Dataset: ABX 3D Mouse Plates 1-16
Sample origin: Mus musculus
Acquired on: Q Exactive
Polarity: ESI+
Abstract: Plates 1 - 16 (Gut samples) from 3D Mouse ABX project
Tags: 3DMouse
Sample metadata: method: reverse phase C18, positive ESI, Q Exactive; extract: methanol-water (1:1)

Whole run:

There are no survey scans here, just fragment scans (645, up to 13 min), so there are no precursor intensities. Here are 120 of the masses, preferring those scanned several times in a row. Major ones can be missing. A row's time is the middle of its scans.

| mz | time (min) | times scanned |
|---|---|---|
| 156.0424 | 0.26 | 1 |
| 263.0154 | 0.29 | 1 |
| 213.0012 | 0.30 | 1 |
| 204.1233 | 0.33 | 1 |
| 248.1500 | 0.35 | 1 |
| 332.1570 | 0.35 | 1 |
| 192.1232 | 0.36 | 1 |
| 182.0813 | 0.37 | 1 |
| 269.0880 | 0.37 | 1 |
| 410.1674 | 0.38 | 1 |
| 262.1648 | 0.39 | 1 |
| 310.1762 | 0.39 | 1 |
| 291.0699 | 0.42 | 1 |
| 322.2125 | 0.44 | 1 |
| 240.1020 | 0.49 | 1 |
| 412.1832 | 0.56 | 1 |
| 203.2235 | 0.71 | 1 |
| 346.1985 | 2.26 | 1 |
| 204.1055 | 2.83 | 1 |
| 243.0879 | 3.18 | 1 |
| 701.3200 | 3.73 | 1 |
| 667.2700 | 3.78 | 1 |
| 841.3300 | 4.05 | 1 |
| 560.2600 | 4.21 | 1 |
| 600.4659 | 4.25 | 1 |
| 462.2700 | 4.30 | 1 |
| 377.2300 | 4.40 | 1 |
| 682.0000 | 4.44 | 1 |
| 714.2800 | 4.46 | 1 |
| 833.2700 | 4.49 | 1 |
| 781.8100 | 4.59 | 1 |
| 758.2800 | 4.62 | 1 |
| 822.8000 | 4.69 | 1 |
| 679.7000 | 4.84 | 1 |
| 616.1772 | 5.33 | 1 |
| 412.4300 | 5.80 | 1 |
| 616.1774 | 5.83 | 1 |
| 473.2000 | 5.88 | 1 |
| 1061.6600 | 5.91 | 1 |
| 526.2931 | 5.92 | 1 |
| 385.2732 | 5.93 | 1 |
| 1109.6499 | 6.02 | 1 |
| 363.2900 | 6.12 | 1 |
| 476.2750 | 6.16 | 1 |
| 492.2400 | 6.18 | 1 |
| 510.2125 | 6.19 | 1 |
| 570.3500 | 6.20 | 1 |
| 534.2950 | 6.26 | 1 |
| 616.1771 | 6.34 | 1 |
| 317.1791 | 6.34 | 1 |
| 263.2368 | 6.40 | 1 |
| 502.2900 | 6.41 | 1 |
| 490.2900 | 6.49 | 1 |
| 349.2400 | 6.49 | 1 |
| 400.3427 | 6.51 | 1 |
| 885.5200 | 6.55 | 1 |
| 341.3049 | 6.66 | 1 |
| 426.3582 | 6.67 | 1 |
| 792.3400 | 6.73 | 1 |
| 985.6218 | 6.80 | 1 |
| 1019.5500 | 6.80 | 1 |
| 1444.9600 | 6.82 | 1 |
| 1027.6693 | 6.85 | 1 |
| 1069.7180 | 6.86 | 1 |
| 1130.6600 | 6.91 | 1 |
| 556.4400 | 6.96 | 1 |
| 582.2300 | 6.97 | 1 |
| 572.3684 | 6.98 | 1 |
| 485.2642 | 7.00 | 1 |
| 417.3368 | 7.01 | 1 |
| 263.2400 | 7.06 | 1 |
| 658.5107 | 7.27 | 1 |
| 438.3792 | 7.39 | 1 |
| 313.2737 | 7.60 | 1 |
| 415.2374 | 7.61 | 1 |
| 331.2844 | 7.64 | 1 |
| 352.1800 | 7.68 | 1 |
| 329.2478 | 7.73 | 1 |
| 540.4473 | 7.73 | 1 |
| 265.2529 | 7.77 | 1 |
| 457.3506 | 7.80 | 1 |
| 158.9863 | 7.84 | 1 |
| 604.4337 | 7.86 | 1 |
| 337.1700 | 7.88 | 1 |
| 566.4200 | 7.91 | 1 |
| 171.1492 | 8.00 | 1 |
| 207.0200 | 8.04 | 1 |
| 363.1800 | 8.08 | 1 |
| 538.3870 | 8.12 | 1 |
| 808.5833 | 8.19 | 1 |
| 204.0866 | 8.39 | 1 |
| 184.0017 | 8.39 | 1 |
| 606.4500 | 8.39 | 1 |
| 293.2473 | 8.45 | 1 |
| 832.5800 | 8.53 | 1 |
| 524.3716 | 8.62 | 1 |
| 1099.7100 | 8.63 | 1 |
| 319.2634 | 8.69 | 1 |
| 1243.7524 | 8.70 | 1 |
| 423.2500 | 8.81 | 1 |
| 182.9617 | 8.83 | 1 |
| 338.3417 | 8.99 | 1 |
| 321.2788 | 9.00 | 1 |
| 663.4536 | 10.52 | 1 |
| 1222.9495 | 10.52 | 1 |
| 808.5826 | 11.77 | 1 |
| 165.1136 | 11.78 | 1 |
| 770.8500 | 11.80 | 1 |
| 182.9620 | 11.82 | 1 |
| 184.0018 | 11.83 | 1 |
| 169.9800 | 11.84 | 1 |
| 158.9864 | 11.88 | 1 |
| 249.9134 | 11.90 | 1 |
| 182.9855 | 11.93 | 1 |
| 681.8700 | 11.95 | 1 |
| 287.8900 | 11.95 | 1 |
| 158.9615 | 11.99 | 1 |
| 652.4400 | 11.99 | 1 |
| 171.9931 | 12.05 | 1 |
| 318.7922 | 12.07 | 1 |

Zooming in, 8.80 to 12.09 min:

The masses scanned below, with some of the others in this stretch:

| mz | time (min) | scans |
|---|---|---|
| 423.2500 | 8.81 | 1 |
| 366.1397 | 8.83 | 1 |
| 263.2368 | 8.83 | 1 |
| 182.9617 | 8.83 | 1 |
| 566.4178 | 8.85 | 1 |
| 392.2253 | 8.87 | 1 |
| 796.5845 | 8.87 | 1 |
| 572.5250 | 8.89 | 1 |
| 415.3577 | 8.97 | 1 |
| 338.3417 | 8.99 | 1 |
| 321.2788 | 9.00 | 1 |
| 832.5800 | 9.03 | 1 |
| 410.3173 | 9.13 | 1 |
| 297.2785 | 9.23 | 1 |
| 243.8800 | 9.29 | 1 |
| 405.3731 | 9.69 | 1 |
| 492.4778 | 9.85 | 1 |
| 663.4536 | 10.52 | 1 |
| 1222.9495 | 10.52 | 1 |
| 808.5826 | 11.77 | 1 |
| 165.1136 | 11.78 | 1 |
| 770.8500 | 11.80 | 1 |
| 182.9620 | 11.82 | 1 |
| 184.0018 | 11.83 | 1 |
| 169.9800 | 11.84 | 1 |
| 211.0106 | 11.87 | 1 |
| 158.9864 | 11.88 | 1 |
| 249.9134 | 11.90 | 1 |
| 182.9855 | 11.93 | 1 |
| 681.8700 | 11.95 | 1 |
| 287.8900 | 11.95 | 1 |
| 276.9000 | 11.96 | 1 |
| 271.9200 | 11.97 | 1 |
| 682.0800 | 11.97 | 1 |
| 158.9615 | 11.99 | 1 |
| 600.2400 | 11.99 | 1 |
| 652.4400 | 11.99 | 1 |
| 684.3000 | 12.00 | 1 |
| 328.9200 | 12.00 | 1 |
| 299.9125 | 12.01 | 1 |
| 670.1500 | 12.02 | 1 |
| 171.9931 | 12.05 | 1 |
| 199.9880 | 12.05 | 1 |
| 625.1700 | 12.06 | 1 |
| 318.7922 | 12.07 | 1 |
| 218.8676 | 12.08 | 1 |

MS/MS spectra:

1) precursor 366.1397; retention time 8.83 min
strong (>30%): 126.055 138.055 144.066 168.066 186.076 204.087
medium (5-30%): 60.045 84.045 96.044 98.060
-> The ion is C14H24NO10+. Estimated probability 1.00. Likely class: Organooxygen compounds.
Peak formulas, by exact mass:
  60.045 = C2H6NO+
  84.045 = C4H6NO+
  96.044 = C5H6NO+
  98.060 = C5H8NO+
  126.055 = C6H8NO2+
  138.055 = C7H8NO2+
  144.066 = C6H10NO3+
  168.066 = C8H10NO3+
  186.076 = C8H12NO4+
  204.087 = C8H14NO5+

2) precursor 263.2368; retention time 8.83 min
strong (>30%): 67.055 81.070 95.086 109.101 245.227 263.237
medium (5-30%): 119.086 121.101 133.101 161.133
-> The ion is C18H31O+. Estimated probability 1.00. Likely class: Fatty Acyls.
Peak formulas, by exact mass:
  67.055 = C5H7+
  81.070 = C6H9+
  95.086 = C7H11+
  109.101 = C8H13+
  119.086 = C9H11+
  121.101 = C9H13+
  133.101 = C10H13+
  161.133 = C12H17+
  245.227 = C18H29+ (loss of H2O)
  263.237 = precursor

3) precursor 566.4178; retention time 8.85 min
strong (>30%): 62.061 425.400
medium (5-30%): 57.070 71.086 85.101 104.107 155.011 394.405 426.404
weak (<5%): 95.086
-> Lipid: LPE 24:0 (C29H60NO7P, [M+H]+).
Peak formulas, by exact mass:
  57.070 = C4H9+
  62.061 = C2H8NO+
  71.086 = C5H11+
  85.101 = C6H13+
  95.086 = C7H11+
  155.011 = C3H8O5P+
  394.405 = C26H52NO+
  425.400 = C27H53O3+

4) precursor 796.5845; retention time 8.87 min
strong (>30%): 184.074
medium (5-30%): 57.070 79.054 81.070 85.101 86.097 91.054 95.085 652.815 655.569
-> The ion is C45H83NO8P+. Estimated probability 0.94. Likely class: Glycerophospholipids.
Peak formulas, by exact mass:
  57.070 = C4H9+
  79.054 = C6H7+
  81.070 = C6H9+
  85.101 = C6H13+
  86.097 = C5H12N+
  91.054 = C7H7+
  95.085 = C7H11+
  184.074 = C5H15NO4P+
  655.569 = C43H75O4+

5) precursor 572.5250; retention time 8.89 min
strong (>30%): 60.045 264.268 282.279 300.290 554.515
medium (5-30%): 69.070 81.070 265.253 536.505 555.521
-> Ion C34H70NO5+, likely [M+H]+ of C34H69NO5; structure open. Estimated probability 0.96. Likely class: Sphingolipids.
Peak formulas, by exact mass:
  60.045 = C2H6NO+
  69.070 = C5H9+
  81.070 = C6H9+
  264.268 = C18H34N+
  265.253 = C18H33O+
  282.279 = C18H36NO+
  300.290 = C18H38NO2+
  536.505 = C34H66NO3+ (loss of 2 H2O)
  554.515 = C34H68NO4+ (loss of H2O)

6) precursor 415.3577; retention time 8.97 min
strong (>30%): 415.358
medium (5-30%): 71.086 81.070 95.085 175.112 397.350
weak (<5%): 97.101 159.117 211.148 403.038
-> The ion is C28H47O2+. Estimated probability 1.00. Likely class: Steroids and steroid derivatives.
Peak formulas, by exact mass:
  71.086 = C5H11+
  81.070 = C6H9+
  95.085 = C7H11+
  97.101 = C7H13+
  159.117 = C12H15+
  175.112 = C12H15O+
  211.148 = C16H19+
  415.358 = precursor

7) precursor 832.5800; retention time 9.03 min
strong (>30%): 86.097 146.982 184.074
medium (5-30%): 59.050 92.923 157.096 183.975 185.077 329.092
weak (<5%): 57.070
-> Tentative composition C46H84NNaO8P+. Estimated probability 0.81. Likely class: Glycerophospholipids.
Peak formulas, by exact mass:
  57.070 = C4H9+
  59.050 = C3H7O+
  86.097 = C5H12N+
  146.982 = C2H5NaO4P+

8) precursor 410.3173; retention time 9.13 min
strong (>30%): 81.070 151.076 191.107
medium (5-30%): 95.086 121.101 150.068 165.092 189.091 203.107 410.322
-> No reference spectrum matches. Formula: undetermined. By mass alone: 121.101 C9H13+, 95.086 C7H11+, 81.070 C6H9+.

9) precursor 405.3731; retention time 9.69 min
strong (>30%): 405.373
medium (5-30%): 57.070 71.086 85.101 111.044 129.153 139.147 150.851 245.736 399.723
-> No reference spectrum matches. Formula candidates: C27H49O2+ 0.62. Under C27H49O2+: fragments: 111.044 C6H7O2+, 85.101 C6H13+, 71.086 C5H11+, 57.070 C4H9+.

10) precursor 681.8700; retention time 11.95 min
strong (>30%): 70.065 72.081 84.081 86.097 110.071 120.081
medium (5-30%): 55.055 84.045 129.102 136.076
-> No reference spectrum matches. Formula: undetermined. By mass alone: 136.076 C8H10NO+, 129.102 C6H13N2O+, 120.081 C8H10N+, 110.071 C5H8N3+, 86.097 C5H12N+, 84.081 C5H10N+, 84.045 C4H6NO+, 72.081 C4H10N+, 70.065 C4H8N+, 55.055 C4H7+. Commonly read as 120.081 (phenylalanine immonium), 110.071 (histidine immonium), 86.097 (leucine or isoleucine immonium), though other structures fit.

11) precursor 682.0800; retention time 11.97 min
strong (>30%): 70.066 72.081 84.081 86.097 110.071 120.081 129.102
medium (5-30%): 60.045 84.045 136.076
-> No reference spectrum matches. Formula: undetermined. By mass alone: 136.076 C8H10NO+, 129.102 C6H13N2O+, 120.081 C8H10N+, 110.071 C5H8N3+, 86.097 C5H12N+, 84.081 C5H10N+, 84.045 C4H6NO+, 72.081 C4H10N+, 70.066 C4H8N+, 60.045 C2H6NO+. Commonly read as 120.081 (phenylalanine immonium), 110.071 (histidine immonium), 86.097 (leucine or isoleucine immonium), though other structures fit.

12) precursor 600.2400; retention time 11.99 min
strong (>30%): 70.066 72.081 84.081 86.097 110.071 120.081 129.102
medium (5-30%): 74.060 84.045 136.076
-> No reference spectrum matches. Formula candidates: C26H38N3O13+ 0.16. By mass alone: 136.076 C8H10NO+, 120.081 C8H10N+, 110.071 C5H8N3+, 86.097 C5H12N+, 84.081 C5H10N+, 84.045 C4H6NO+, 74.060 C3H8NO+, 72.081 C4H10N+, 70.066 C4H8N+. Commonly read as 136.076 (tyrosine immonium), 120.081 (phenylalanine immonium), 110.071 (histidine immonium), though other structures fit.

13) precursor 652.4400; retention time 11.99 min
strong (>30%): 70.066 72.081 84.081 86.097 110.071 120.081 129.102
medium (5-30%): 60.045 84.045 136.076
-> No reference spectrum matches. Formula: undetermined. By mass alone: 136.076 C8H10NO+, 129.102 C6H13N2O+, 120.081 C8H10N+, 110.071 C5H8N3+, 86.097 C5H12N+, 84.081 C5H10N+, 84.045 C4H6NO+, 72.081 C4H10N+, 70.066 C4H8N+, 60.045 C2H6NO+. Commonly read as 136.076 (tyrosine immonium), 120.081 (phenylalanine immonium), 110.071 (histidine immonium), though other structures fit.

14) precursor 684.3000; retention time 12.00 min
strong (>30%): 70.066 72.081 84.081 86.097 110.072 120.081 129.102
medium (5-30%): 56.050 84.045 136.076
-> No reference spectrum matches. Formula: undetermined. By mass alone: 136.076 C8H10NO+, 129.102 C6H13N2O+, 120.081 C8H10N+, 86.097 C5H12N+, 84.081 C5H10N+, 84.045 C4H6NO+, 72.081 C4H10N+, 70.066 C4H8N+, 56.050 C3H6N+. Commonly read as 136.076 (tyrosine immonium), 120.081 (phenylalanine immonium), 86.097 (leucine or isoleucine immonium), though other structures fit.

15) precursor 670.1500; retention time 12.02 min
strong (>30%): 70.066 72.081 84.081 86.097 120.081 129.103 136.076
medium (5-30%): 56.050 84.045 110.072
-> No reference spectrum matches. Formula candidates: C23H33N3O18P+ 0.09. By mass alone: 136.076 C8H10NO+, 129.103 C6H13N2O+, 120.081 C8H10N+, 86.097 C5H12N+, 84.081 C5H10N+, 84.045 C4H6NO+, 72.081 C4H10N+, 70.066 C4H8N+, 56.050 C3H6N+. Commonly read as 136.076 (tyrosine immonium), 120.081 (phenylalanine immonium), 86.097 (leucine or isoleucine immonium), though other structures fit.

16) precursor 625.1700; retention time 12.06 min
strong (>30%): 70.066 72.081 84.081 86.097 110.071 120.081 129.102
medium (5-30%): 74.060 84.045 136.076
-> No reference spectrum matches. Formula: undetermined. By mass alone: 136.076 C8H10NO+, 129.102 C6H13N2O+, 120.081 C8H10N+, 110.071 C5H8N3+, 86.097 C5H12N+, 84.081 C5H10N+, 84.045 C4H6NO+, 74.060 C3H8NO+, 72.081 C4H10N+, 70.066 C4H8N+. Commonly read as 120.081 (phenylalanine immonium), 110.071 (histidine immonium), 86.097 (leucine or isoleucine immonium), though other structures fit.

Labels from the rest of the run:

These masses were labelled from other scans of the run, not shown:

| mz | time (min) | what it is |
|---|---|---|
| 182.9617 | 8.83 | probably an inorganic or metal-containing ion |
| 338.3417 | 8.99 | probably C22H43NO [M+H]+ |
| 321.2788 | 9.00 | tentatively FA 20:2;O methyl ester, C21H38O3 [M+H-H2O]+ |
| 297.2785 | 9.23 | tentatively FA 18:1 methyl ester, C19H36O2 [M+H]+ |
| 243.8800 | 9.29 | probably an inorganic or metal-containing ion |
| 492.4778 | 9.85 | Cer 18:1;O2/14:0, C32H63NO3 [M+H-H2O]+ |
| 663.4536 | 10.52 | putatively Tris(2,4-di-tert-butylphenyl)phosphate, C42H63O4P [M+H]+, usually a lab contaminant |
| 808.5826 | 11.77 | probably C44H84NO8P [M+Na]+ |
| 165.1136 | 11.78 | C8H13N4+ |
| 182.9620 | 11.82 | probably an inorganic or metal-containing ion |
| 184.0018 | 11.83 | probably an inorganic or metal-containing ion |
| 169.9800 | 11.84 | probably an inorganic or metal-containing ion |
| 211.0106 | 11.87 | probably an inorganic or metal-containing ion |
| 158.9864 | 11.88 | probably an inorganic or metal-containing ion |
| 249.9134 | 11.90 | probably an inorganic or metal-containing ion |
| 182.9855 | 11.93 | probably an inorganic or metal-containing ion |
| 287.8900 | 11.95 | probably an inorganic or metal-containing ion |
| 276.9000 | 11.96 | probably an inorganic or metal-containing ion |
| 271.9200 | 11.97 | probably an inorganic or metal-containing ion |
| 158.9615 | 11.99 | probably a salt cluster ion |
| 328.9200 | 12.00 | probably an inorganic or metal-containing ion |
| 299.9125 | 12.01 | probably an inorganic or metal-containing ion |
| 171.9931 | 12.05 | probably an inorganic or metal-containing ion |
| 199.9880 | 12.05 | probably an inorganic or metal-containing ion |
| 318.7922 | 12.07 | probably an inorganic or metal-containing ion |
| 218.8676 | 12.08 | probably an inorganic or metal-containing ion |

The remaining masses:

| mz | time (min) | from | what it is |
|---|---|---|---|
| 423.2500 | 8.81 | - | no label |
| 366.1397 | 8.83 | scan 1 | C14H24NO10+ |
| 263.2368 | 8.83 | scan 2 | C18H31O+ |
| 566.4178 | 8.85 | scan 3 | LPE 24:0, C29H60NO7P [M+H]+ |
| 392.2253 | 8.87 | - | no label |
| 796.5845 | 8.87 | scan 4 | C45H83NO8P+ |
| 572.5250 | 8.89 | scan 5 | probably C34H69NO5 [M+H]+ |
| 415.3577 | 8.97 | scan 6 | C28H47O2+ |
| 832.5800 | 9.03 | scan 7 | tentatively C46H84NNaO8P+ |
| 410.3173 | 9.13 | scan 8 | no label |
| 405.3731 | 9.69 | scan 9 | no label |
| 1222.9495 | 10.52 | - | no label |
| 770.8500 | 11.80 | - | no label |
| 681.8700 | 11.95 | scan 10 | no label |
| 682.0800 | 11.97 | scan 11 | no label |
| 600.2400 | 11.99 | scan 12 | no label |
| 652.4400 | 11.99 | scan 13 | no label |
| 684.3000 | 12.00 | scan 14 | no label |
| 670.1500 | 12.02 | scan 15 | no label |
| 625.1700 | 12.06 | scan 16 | no label |